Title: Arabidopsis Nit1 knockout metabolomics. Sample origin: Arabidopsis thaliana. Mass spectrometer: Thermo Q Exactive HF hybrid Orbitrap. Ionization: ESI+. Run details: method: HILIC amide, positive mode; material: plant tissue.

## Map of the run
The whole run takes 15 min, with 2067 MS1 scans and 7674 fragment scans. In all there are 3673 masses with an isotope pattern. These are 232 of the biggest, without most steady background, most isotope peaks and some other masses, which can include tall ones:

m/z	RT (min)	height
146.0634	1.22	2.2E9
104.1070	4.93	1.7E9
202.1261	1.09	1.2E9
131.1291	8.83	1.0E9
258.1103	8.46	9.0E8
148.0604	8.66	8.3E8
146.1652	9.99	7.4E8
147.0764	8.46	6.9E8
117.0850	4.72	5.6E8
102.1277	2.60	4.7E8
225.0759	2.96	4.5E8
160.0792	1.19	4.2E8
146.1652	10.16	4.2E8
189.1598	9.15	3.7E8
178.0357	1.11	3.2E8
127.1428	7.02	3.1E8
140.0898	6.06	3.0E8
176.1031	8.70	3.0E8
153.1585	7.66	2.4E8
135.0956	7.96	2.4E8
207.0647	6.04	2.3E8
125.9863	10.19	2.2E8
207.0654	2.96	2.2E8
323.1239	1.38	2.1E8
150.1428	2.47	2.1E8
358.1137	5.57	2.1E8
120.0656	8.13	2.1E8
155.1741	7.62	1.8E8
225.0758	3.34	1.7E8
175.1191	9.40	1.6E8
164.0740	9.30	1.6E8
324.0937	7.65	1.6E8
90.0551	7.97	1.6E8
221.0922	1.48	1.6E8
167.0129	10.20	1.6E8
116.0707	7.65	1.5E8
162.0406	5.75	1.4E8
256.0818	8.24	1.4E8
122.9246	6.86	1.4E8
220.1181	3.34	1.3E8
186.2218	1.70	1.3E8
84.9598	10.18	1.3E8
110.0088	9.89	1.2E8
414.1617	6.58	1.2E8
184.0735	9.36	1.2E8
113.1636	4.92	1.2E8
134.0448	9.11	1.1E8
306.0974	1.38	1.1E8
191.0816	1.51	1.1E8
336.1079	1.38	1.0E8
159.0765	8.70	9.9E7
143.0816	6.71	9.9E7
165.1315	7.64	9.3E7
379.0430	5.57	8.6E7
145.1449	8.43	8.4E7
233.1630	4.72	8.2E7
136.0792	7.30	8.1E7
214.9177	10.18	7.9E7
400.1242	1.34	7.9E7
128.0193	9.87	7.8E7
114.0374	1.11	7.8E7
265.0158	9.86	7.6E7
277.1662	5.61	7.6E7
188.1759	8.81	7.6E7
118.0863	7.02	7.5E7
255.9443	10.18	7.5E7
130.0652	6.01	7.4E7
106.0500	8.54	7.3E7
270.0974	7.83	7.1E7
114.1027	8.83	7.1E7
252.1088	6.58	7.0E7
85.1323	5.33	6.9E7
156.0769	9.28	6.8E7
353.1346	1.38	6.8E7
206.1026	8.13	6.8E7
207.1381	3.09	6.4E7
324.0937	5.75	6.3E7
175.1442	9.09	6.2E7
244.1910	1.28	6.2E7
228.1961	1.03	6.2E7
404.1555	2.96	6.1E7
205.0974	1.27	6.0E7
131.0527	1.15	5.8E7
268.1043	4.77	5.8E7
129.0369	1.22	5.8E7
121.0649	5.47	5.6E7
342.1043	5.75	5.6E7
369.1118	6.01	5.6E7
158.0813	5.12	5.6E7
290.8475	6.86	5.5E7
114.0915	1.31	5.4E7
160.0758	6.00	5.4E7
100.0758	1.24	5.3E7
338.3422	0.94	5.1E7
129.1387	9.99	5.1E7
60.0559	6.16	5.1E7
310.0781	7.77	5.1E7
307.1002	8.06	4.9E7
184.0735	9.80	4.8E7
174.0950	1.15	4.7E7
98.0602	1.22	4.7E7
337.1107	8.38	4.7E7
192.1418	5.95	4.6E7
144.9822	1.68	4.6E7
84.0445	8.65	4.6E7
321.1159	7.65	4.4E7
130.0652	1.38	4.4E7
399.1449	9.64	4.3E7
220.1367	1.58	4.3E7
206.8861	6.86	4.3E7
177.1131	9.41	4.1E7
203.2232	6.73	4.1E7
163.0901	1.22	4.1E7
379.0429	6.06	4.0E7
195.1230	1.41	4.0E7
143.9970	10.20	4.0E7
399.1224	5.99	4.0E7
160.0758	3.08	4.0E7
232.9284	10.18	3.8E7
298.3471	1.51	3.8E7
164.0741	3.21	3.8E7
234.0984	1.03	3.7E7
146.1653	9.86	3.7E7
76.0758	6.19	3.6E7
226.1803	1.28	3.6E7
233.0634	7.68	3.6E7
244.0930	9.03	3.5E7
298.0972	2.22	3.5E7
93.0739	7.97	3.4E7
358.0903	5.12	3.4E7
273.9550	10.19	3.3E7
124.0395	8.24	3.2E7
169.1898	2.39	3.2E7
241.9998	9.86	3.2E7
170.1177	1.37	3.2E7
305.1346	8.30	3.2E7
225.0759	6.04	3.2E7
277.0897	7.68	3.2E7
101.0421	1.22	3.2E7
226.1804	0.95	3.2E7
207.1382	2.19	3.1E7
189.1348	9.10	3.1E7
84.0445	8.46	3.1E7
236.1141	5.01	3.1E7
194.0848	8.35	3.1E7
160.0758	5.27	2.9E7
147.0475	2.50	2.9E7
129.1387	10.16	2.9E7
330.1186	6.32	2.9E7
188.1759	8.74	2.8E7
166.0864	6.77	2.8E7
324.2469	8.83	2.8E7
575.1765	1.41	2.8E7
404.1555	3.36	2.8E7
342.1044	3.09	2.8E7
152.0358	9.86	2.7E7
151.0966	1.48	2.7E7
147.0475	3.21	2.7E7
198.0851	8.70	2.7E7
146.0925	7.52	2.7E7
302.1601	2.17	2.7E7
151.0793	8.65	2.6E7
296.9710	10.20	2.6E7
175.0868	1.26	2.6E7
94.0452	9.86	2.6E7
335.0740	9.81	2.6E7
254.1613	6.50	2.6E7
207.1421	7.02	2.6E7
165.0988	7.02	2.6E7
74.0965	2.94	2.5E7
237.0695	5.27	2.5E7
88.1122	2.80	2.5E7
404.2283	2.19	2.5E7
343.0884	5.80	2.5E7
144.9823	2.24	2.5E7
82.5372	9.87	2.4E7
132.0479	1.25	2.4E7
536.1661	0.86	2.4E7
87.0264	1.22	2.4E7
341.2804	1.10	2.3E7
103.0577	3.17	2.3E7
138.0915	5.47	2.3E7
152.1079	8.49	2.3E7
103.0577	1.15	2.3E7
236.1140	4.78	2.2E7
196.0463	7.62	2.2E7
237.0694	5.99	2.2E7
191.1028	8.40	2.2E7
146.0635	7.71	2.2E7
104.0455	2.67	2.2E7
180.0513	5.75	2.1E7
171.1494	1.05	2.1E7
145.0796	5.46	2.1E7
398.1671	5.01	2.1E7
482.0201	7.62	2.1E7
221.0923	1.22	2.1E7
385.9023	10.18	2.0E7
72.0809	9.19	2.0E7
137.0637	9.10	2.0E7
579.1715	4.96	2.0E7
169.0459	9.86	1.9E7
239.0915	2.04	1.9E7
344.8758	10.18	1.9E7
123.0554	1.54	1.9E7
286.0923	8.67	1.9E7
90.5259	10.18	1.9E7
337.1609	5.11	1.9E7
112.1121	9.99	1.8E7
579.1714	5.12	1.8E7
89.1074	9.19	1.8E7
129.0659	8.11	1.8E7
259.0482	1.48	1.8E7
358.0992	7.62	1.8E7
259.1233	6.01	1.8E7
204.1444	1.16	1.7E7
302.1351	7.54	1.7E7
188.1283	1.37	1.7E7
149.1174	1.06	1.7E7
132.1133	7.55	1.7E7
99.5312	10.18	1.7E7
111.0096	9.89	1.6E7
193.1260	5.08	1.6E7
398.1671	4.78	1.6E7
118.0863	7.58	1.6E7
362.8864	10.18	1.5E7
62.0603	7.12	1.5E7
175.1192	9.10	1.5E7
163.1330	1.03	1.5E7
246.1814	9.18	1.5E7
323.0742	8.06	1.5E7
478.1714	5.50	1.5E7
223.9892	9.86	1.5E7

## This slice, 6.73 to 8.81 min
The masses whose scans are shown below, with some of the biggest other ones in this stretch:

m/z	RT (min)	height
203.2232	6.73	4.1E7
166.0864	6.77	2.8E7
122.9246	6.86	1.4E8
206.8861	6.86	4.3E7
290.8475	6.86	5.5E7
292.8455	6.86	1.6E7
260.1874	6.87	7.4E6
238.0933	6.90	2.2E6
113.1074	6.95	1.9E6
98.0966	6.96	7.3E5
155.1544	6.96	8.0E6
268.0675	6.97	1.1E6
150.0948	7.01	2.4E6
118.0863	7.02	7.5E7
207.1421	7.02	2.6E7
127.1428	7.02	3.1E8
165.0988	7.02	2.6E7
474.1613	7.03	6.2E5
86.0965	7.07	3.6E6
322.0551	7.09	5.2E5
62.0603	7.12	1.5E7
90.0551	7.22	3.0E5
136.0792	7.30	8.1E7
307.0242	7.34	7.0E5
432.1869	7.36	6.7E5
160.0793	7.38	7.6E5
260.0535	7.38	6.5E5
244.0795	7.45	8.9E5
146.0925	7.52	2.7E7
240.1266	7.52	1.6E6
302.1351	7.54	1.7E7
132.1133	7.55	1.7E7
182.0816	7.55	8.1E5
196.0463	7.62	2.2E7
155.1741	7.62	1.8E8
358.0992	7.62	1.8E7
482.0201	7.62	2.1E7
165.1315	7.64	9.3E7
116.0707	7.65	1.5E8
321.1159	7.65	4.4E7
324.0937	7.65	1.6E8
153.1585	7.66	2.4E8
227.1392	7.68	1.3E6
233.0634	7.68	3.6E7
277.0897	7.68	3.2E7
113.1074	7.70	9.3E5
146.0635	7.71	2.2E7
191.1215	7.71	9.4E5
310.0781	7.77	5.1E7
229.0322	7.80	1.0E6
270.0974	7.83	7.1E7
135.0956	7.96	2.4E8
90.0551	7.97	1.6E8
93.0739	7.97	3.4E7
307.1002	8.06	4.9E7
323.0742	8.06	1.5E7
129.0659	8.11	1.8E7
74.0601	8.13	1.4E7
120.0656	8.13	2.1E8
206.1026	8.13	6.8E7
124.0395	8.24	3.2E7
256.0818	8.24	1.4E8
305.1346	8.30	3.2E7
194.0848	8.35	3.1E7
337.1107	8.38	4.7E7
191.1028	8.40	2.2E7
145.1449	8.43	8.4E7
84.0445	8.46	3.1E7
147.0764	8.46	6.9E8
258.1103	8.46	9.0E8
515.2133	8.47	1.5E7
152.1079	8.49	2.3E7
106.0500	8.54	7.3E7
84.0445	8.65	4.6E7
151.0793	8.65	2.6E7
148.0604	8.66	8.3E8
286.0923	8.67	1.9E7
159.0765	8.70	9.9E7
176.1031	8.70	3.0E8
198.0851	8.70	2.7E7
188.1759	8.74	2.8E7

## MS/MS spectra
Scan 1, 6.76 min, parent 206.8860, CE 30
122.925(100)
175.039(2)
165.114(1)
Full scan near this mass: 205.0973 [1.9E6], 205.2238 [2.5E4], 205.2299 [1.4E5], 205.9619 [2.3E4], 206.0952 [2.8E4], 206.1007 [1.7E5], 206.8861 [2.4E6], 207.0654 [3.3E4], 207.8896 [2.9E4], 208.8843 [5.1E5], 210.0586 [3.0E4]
Likely inorganic or metal-containing ion. A better scan would help confirm this.

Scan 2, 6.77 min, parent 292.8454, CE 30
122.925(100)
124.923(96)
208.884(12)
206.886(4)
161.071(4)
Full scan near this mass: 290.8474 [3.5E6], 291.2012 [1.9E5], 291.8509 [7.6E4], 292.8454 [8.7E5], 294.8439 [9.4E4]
Likely inorganic or metal-containing ion.

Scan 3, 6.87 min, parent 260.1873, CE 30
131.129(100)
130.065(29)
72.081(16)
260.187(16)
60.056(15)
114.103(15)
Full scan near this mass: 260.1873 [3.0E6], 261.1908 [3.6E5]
C14H22N5+; most likely C14H21N5 as [M+H]+. No structure assigned.
Fragment ions:
260.187 precursor
131.129 C5H15N4+
130.065 C9H8N+
114.103 C5H12N3+
72.081 C4H10N+
Chance of each structure for C14H21N5 [M+H]+:
N=C(N)NCCCCNCc1c[nH]c2ccccc12 0.46
N=C(NCCCCN)NCc1c[nH]c2ccccc12 0.08
N=C(N)N(CCCCN)Cc1c[nH]c2ccccc12 (in silico) 0.03
something else 0.43

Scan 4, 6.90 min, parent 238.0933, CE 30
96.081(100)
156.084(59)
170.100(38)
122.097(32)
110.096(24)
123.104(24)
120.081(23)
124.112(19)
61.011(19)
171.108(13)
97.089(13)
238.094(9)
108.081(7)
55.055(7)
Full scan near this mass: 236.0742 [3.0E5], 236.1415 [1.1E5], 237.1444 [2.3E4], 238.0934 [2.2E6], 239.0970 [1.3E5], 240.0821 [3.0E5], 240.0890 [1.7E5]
Formula only (level 4): ion C9H20NO2S2+; adduct uncertain.
Fragment ions:
238.094 precursor
170.100 C9H16NS+
156.084 C8H14NS+
124.112 C8H14N+
122.097 C8H12N+
120.081 C8H10N+
110.096 C7H12N+
108.081 C7H10N+
96.081 C6H10N+
61.011 C2H5S+
55.055 C4H7+

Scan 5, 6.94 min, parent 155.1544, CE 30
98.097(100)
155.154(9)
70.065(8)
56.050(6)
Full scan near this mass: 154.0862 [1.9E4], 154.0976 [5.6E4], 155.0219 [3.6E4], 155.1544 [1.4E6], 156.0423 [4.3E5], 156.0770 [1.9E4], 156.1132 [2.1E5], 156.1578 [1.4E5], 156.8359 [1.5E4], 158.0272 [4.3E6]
C9H19N2+; most likely C9H18N2 as [M+H]+. No structure assigned.
Fragment ions:
155.154 precursor
98.097 C6H12N+ (loss of C3H7N)
70.065 C4H8N+ (loss of C5H11N)
56.050 C3H6N+ (loss of C6H13N)
Chance of each structure for C9H18N2 [M+H]+:
N,N'-bis(prop-2-enyl)propane-1,3-diamine, C=CCNCCCNCC=C 0.25
something else 0.75

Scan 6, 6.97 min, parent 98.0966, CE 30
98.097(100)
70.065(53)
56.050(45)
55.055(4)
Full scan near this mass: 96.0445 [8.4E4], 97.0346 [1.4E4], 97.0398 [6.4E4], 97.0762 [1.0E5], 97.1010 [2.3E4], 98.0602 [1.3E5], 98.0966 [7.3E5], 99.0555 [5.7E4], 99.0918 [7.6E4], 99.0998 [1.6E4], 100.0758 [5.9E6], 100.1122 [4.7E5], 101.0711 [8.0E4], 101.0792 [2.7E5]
Elutes with scan 5, whose fragments include this mass, so it may be a piece broken off in the ion source. From this scan alone: Ion formula C6H12N+; adduct and structure open.
Fragment ions:
98.097 precursor
70.065 C4H8N+ (loss of C2H4)
56.050 C3H6N+ (loss of C3H6)
55.055 C4H7+ (loss of C2H5N)

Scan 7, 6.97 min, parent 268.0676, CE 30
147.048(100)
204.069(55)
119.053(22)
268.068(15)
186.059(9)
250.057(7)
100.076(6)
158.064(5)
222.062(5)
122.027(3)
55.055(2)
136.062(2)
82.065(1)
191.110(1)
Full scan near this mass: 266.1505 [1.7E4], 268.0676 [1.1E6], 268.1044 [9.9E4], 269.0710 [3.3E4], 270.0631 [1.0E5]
C9H18NO4S2+; most likely C9H17NO4S2 as [M+H]+. No structure assigned. Class: Carboxylic acids and derivatives.
Fragment ions:
268.068 precursor
250.057 C9H16NO3S2+ (loss of H2O)
222.062 C8H16NO2S2+ (loss of CH2O2)
204.069 C8H14NO3S+ (loss of CH4OS)
186.059 C8H12NO2S+
158.064 C7H12NOS+
147.048 C6H11O2S+
119.053 C5H11OS+
100.076 C5H10NO+

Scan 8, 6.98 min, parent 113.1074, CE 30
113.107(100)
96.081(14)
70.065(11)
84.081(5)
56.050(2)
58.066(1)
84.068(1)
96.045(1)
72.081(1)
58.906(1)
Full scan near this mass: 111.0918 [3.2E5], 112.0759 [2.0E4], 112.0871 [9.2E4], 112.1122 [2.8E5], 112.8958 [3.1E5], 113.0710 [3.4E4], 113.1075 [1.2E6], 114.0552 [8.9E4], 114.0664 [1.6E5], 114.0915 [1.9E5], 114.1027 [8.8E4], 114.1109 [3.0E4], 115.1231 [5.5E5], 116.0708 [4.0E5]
C6H13N2+; most likely C6H12N2 as [M+H]+. No structure assigned.
Fragment ions:
113.107 precursor
96.081 C6H10N+ (loss of NH3)
84.081 C5H10N+ (loss of CH3N)
72.081 C4H10N+ (loss of C2H3N)
70.065 C4H8N+ (loss of C2H5N)
58.066 C3H8N+ (loss of C3H5N)
56.050 C3H6N+ (loss of C3H7N)

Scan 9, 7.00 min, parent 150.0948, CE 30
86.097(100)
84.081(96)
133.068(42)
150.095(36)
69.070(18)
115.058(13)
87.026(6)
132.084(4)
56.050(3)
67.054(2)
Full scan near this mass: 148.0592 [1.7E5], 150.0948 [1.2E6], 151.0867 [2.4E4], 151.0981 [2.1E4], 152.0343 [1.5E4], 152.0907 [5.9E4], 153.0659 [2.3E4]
C6H16NOS+; most likely C6H15NOS as [M+H]+. No structure assigned.
Fragment ions:
150.095 precursor
133.068 C6H13OS+ (loss of NH3)
132.084 C6H14NS+ (loss of H2O)
115.058 C6H11S+ (loss of H2O + NH3)
87.026 C4H7S+
86.097 C5H12N+ (loss of CH4OS)
84.081 C5H10N+
69.070 C5H9+
Chance of each structure for C6H15NOS [M+H]+:
5-methylsulfinylpentan-1-amine, CS(=O)CCCCCN 0.32
something else 0.68

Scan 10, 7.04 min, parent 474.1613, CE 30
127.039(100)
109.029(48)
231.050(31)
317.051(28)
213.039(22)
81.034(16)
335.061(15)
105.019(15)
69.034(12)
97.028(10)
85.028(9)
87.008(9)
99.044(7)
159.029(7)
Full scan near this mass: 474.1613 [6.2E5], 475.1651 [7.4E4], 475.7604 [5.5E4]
Ion formula C20H28NO12+; adduct and structure open.
Fragment ions:
335.061 C12H15O11+
317.051 C12H13O10+
231.050 C9H11O7+
213.039 C9H9O6+
159.029 C6H7O5+
127.039 C6H7O3+
109.029 C6H5O2+
105.019 C3H5O4+
99.044 C5H7O2+
97.028 C5H5O2+
87.008 C3H3O3+
85.028 C4H5O2+
81.034 C5H5O+
69.034 C4H5O+

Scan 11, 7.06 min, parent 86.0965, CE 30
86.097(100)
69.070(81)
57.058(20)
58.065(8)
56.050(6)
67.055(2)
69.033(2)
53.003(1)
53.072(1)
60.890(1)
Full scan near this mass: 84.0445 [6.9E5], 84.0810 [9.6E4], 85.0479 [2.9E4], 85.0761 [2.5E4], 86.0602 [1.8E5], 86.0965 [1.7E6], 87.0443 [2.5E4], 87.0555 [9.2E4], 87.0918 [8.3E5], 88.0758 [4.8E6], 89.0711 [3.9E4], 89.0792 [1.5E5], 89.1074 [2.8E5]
Ion formula C5H12N+; adduct and structure open. Possibly formed in the source.
Fragment ions:
86.097 precursor
69.070 C5H9+ (loss of NH3)
58.065 C3H8N+ (loss of C2H4)
56.050 C3H6N+ (loss of C2H6)

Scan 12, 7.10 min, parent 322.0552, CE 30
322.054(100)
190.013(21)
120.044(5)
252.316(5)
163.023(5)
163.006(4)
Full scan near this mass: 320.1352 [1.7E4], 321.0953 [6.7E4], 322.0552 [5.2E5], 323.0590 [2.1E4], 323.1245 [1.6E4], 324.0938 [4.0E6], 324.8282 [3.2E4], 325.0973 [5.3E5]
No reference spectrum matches. No confident formula. Losses from the precursor: C5H8O4 to 190.013. Low-mass fragments fit 120.044 C7H6NO+.

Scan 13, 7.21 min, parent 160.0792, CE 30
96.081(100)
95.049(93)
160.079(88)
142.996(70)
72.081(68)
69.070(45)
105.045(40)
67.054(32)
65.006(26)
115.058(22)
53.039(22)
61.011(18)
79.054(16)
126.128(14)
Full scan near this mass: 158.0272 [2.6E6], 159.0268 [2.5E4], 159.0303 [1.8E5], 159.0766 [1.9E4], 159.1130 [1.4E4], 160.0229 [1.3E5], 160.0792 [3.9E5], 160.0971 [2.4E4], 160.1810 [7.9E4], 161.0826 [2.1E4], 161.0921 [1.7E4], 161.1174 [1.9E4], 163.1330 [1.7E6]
[M+H]+ of C7H13NOS; best candidate, uncertain: 6-methylsulfinylhexanenitrile, C[S+]([O-])CCCCCC#N.
Fragment ions:
160.079 precursor
115.058 C6H11S+ (loss of CH3NO)
96.081 C6H10N+ (loss of CH4OS)
95.049 C6H7O+
79.054 C6H7+
72.081 C4H10N+ (loss of C3H4OS)
69.070 C5H9+ (loss of C2H5NOS)
67.054 C5H7+ (loss of C2H7NOS)
65.006 CH5OS+ (loss of C6H9N)
61.011 C2H5S+ (loss of C5H9NO)
53.039 C4H5+
Chance of each structure for C7H13NOS [M+H]+:
6-methylsulfinylhexanenitrile, C[S+]([O-])CCCCCC#N 0.51
6-(methylthio)hexanenitrile oxide, CSCCCCCC#[N+][O-] 0.07
something else 0.42

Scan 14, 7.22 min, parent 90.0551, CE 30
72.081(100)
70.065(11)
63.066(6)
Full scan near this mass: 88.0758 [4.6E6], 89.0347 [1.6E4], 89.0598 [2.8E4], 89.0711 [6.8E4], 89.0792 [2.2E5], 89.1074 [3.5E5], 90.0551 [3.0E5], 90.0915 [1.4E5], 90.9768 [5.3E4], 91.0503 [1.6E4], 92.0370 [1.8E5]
Tentative composition C3H8NO2+. Some main peaks are unassigned, so the spectrum may be mixed.

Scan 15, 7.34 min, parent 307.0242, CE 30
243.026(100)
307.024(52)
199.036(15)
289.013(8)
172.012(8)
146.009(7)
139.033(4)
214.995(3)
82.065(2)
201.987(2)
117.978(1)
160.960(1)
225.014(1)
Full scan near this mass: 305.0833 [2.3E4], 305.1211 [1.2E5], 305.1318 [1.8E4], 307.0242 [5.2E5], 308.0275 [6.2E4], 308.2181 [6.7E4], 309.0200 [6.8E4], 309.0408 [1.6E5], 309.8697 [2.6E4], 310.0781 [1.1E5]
Tentative composition C10H15N2O3S3+.
Fragment ions:
307.024 precursor
289.013 C10H13N2O2S3+ (loss of H2O)
243.026 C9H11N2O2S2+ (loss of CH4OS)
199.036 C8H11N2S2+
146.009 C5H8NS2+
139.033 C6H7N2S+

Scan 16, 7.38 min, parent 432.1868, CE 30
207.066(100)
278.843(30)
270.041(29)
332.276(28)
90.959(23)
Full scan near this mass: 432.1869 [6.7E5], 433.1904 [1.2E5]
Ion formula C19H30NO10+; adduct and structure open. A better scan would help confirm this. Some main peaks are unassigned, so the spectrum may be mixed.

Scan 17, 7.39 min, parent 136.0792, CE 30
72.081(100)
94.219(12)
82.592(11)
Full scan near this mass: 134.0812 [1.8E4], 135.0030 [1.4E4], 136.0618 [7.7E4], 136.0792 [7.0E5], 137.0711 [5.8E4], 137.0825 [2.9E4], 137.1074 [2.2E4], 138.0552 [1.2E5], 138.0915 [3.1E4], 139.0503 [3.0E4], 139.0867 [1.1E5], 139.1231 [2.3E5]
C5H14NOS+; most likely C5H13NOS as [M+H]+. No structure assigned. A better scan would help confirm this.
Fragment ions:
72.081 C4H10N+ (loss of CH4OS)
Chance of each structure for C5H13NOS [M+H]+:
4-methylsulfinylbutan-1-amine, CS(=O)CCCCN 0.27
something else 0.73

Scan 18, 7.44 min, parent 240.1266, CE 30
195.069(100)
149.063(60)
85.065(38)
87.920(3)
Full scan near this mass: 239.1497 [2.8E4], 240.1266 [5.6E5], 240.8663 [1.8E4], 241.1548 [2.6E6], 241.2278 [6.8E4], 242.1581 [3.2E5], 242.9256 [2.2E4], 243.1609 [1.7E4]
Tentative composition C9H22NO4S+.
Fragment ions:
195.069 C7H15O4S+ (loss of C2H7N)
149.063 C6H13O2S+ (loss of C3H9NO2)
85.065 C5H9O+

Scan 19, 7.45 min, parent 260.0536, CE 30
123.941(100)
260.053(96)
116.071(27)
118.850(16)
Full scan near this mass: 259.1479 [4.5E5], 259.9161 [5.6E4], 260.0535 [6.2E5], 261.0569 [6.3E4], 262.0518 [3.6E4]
Tentative composition C6H15NO8P+. A better scan would help confirm this.

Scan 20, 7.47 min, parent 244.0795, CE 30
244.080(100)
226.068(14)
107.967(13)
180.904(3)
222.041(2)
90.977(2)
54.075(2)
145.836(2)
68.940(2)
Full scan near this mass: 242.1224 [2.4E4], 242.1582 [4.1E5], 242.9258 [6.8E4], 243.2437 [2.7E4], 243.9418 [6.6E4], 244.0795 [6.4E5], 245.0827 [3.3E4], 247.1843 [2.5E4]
Ion formula C8H15NNaO6+; adduct and structure open. A better scan would help confirm this.

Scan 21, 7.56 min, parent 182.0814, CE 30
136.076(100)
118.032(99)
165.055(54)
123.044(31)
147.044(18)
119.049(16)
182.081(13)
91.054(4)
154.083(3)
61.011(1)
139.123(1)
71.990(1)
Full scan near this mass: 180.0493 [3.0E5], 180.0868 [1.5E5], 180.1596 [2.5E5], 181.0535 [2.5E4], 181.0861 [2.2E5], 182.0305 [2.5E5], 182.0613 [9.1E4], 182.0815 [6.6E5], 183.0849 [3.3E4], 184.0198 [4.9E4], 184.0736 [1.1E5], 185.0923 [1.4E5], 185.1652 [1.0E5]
Likely Tyrosine, NC(Cc1ccc(O)cc1)C(=O)O (C9H11NO3, [M+H]+).
Fragment ions:
182.081 precursor
165.055 C9H9O3+ (loss of NH3)
147.044 C9H7O2+ (loss of H2O + NH3)
136.076 C8H10NO+ tyrosine immonium
123.044 C7H7O2+ (loss of C2H5NO)
119.049 C8H7O+ (loss of CH5NO2)
Chance of each structure for C9H11NO3 [M+H]+:
Tyrosine, NC(Cc1ccc(O)cc1)C(=O)O 0.90
something else 0.10

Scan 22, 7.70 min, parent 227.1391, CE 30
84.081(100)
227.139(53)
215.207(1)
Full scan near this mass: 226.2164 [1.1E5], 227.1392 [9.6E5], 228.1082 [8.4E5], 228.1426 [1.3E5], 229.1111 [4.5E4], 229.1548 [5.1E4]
Tentative composition C11H19N2O3+. Class: Carboxylic acids and derivatives.
Fragment ions:
227.139 precursor
84.081 C5H10N+

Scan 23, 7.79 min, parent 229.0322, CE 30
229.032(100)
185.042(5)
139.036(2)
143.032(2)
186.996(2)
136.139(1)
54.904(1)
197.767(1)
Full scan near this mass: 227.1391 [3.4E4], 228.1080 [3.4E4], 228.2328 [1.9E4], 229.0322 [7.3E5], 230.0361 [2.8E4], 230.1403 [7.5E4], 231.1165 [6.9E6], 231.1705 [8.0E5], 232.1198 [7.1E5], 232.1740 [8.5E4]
C7H10NaO7+; most likely C7H10O7 as [M+Na]+. No structure assigned.
Fragment ions:
229.032 precursor
185.042 C6H10NaO5+ (loss of CO2)
143.032 C4H8NaO4+ (loss of C3H2O3)
139.036 C5H8NaO3+ (loss of C2H2O4)

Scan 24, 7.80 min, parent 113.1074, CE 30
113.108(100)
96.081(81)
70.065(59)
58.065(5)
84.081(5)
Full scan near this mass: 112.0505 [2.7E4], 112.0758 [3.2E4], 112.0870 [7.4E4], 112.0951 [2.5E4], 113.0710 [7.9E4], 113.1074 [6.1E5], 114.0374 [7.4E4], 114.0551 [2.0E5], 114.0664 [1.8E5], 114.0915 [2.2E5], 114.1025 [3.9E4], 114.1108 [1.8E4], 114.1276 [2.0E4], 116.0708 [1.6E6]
C6H13N2+; most likely C6H12N2 as [M+H]+. No structure assigned.
Fragment ions:
113.108 precursor
96.081 C6H10N+ (loss of NH3)
84.081 C5H10N+ (loss of CH3N)
70.065 C4H8N+ (loss of C2H5N)
58.065 C3H8N+ (loss of C3H5N)

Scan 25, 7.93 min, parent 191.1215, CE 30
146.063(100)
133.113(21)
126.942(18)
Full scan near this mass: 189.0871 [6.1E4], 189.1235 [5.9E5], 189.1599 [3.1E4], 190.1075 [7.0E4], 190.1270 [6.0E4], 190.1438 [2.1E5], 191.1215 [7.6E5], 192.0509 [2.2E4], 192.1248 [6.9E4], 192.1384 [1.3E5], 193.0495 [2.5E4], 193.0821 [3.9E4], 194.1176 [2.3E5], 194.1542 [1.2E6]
Ion formula C8H19N2OS+; adduct and structure open.
Fragment ions:
146.063 C6H12NOS+ (loss of C2H7N)
Chance of each structure for C8H18N2OS [M+H]+:
prothiocarb, CCSC(=O)NCCCN(C)C 0.14
something else 0.86

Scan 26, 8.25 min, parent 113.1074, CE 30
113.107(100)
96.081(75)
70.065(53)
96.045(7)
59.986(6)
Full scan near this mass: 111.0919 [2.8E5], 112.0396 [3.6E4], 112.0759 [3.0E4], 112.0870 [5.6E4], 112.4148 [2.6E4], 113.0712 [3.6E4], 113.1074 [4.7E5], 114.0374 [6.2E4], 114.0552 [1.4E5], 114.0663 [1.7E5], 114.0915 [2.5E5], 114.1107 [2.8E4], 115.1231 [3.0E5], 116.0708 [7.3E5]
C6H13N2+; most likely C6H12N2 as [M+H]+. No structure assigned.
Fragment ions:
113.107 precursor
96.081 C6H10N+ (loss of NH3)
70.065 C4H8N+ (loss of C2H5N)

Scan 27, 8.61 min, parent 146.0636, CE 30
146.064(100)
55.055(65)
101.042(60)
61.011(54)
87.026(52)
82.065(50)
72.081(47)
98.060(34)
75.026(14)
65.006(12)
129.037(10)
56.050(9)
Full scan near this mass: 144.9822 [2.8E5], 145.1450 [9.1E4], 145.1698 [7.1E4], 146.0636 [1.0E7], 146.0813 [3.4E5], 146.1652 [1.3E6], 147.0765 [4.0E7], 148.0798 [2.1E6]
Ion formula C6H12NOS+; adduct and structure open. Class: Sulfoxides.
Fragment ions:
146.064 precursor
129.037 C6H9OS+ (loss of NH3)
101.042 C5H9S+ (loss of CH3NO)
98.060 C5H8NO+ (loss of CH4S)
87.026 C4H7S+ (loss of C2H5NO)
82.065 C5H8N+ (loss of CH4OS)
75.026 C3H7S+ (loss of C3H5NO)
72.081 C4H10N+ (loss of C2H2OS)
65.006 CH5OS+ (loss of C5H7N)
61.011 C2H5S+ (loss of C4H7NO)
56.050 C3H6N+ (loss of C3H6OS)
55.055 C4H7+ (loss of C2H5NOS)

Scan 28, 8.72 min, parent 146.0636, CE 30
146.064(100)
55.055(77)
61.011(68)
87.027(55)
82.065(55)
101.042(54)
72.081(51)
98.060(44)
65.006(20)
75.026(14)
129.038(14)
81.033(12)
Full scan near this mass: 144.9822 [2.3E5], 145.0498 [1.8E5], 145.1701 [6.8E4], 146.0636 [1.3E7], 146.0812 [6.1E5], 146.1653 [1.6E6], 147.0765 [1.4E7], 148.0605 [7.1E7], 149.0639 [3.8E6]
Ion formula C6H12NOS+; adduct and structure open. Class: Sulfoxides.
Fragment ions:
146.064 precursor
129.038 C6H9OS+ (loss of NH3)
101.042 C5H9S+ (loss of CH3NO)
98.060 C5H8NO+ (loss of CH4S)
87.027 C4H7S+ (loss of C2H5NO)
82.065 C5H8N+ (loss of CH4OS)
81.033 C5H5O+
75.026 C3H7S+ (loss of C3H5NO)
72.081 C4H10N+ (loss of C2H2OS)
65.006 CH5OS+ (loss of C5H7N)
61.011 C2H5S+ (loss of C4H7NO)
55.055 C4H7+ (loss of C2H5NOS)

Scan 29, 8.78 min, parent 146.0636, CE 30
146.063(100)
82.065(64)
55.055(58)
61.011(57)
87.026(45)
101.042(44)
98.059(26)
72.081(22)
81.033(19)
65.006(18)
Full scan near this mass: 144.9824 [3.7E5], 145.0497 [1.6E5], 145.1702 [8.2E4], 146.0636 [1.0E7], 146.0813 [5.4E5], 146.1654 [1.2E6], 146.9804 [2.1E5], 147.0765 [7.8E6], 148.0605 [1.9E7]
Ion formula C6H12NOS+; adduct and structure open. Class: Sulfoxides.
Fragment ions:
146.063 precursor
101.042 C5H9S+ (loss of CH3NO)
98.059 C5H8NO+ (loss of CH4S)
87.026 C4H7S+ (loss of C2H5NO)
82.065 C5H8N+ (loss of CH4OS)
81.033 C5H5O+
72.081 C4H10N+ (loss of C2H2OS)
65.006 CH5OS+ (loss of C5H7N)
61.011 C2H5S+ (loss of C4H7NO)
55.055 C4H7+ (loss of C2H5NOS)

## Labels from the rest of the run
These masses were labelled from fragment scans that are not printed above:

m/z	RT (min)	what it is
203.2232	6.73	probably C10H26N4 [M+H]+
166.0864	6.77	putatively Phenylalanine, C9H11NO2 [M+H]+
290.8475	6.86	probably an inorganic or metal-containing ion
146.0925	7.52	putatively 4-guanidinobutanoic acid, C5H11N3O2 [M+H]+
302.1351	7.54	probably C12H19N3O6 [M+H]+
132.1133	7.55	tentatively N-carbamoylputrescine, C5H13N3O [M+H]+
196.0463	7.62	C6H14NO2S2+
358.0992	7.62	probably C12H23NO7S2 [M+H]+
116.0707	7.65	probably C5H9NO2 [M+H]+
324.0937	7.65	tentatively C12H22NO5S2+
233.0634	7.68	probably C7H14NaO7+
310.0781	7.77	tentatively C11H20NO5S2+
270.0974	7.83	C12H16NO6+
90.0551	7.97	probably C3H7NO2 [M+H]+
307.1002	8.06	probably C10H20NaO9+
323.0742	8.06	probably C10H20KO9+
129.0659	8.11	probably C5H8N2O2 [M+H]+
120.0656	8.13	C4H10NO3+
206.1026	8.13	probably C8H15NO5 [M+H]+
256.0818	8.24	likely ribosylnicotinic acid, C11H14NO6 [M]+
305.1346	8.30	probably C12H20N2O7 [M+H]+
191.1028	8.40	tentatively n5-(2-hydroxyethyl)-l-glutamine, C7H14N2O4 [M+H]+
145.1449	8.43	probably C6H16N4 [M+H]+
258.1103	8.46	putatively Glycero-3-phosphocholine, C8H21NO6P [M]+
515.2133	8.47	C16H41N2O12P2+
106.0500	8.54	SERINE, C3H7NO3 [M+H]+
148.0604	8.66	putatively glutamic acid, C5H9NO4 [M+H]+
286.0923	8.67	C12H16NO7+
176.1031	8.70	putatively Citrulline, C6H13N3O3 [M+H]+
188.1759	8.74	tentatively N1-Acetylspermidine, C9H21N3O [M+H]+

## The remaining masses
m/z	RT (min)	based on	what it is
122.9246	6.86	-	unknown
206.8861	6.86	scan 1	probably an inorganic or metal-containing ion
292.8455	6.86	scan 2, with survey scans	probably an isotope peak of 290.8475
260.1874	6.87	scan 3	probably C14H21N5 [M+H]+
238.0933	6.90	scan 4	C9H20NO2S2+
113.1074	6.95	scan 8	probably C6H12N2 [M+H]+
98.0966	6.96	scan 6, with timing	C6H12N+, probably an in-source fragment of the molecule that gives 155.1544 (C9H18N2)
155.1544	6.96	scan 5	probably C9H18N2 [M+H]+
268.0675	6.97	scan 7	probably C9H17NO4S2 [M+H]+
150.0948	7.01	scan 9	probably C6H15NOS [M+H]+
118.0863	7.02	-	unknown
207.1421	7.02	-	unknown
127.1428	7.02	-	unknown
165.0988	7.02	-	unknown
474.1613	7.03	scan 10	C20H28NO12+
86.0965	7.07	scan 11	C5H12N+
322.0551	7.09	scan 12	unknown
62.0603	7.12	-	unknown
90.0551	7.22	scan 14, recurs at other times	tentatively C3H8NO2+ (the spectrum may be mixed) (perhaps background, or a peak's tail)
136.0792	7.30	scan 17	probably C5H13NOS [M+H]+
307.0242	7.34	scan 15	tentatively C10H15N2O3S3+
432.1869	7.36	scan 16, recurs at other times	probably C19H30NO10+ (the spectrum may be mixed) (perhaps background, or a peak's tail)
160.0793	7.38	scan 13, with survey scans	probably an isotope peak of 159.0766, and not the ion that its scan alone suggests
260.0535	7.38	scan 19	tentatively C6H15NO8P+
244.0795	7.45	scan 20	probably C8H15NNaO6+
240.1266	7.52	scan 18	tentatively C9H22NO4S+
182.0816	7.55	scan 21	likely Tyrosine, C9H11NO3 [M+H]+
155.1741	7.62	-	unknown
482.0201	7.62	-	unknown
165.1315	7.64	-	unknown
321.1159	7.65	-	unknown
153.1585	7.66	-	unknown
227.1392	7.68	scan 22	tentatively C11H19N2O3+
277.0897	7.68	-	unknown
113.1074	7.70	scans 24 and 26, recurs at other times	probably C6H12N2 [M+H]+ (perhaps background, or a peak's tail)
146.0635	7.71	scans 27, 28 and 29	C6H12NOS+
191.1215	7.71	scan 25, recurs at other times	C8H19N2OS+ (perhaps background, or a peak's tail)
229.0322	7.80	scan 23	probably C7H10O7 [M+Na]+
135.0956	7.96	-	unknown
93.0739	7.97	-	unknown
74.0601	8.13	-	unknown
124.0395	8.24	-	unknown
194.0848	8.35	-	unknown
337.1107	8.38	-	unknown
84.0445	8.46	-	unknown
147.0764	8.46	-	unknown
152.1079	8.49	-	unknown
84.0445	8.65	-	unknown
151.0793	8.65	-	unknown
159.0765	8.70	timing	probably [M+H-NH3]+ of the molecule that gives 176.1031 (putatively Citrulline)
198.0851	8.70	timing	probably [M+Na]+ of the molecule that gives 176.1031 (putatively Citrulline)

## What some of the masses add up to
- At 6.96 min, 2 masses probably come from one molecule, C9H18N2: 155.1544 [M+H]+ and 98.0966 fragment.
- At 8.70 min, 3 masses probably come from one molecule, putatively Citrulline (C6H13N3O3): 176.1031 [M+H]+, 198.0851 [M+Na]+ and 159.0765 [M+H-NH3]+.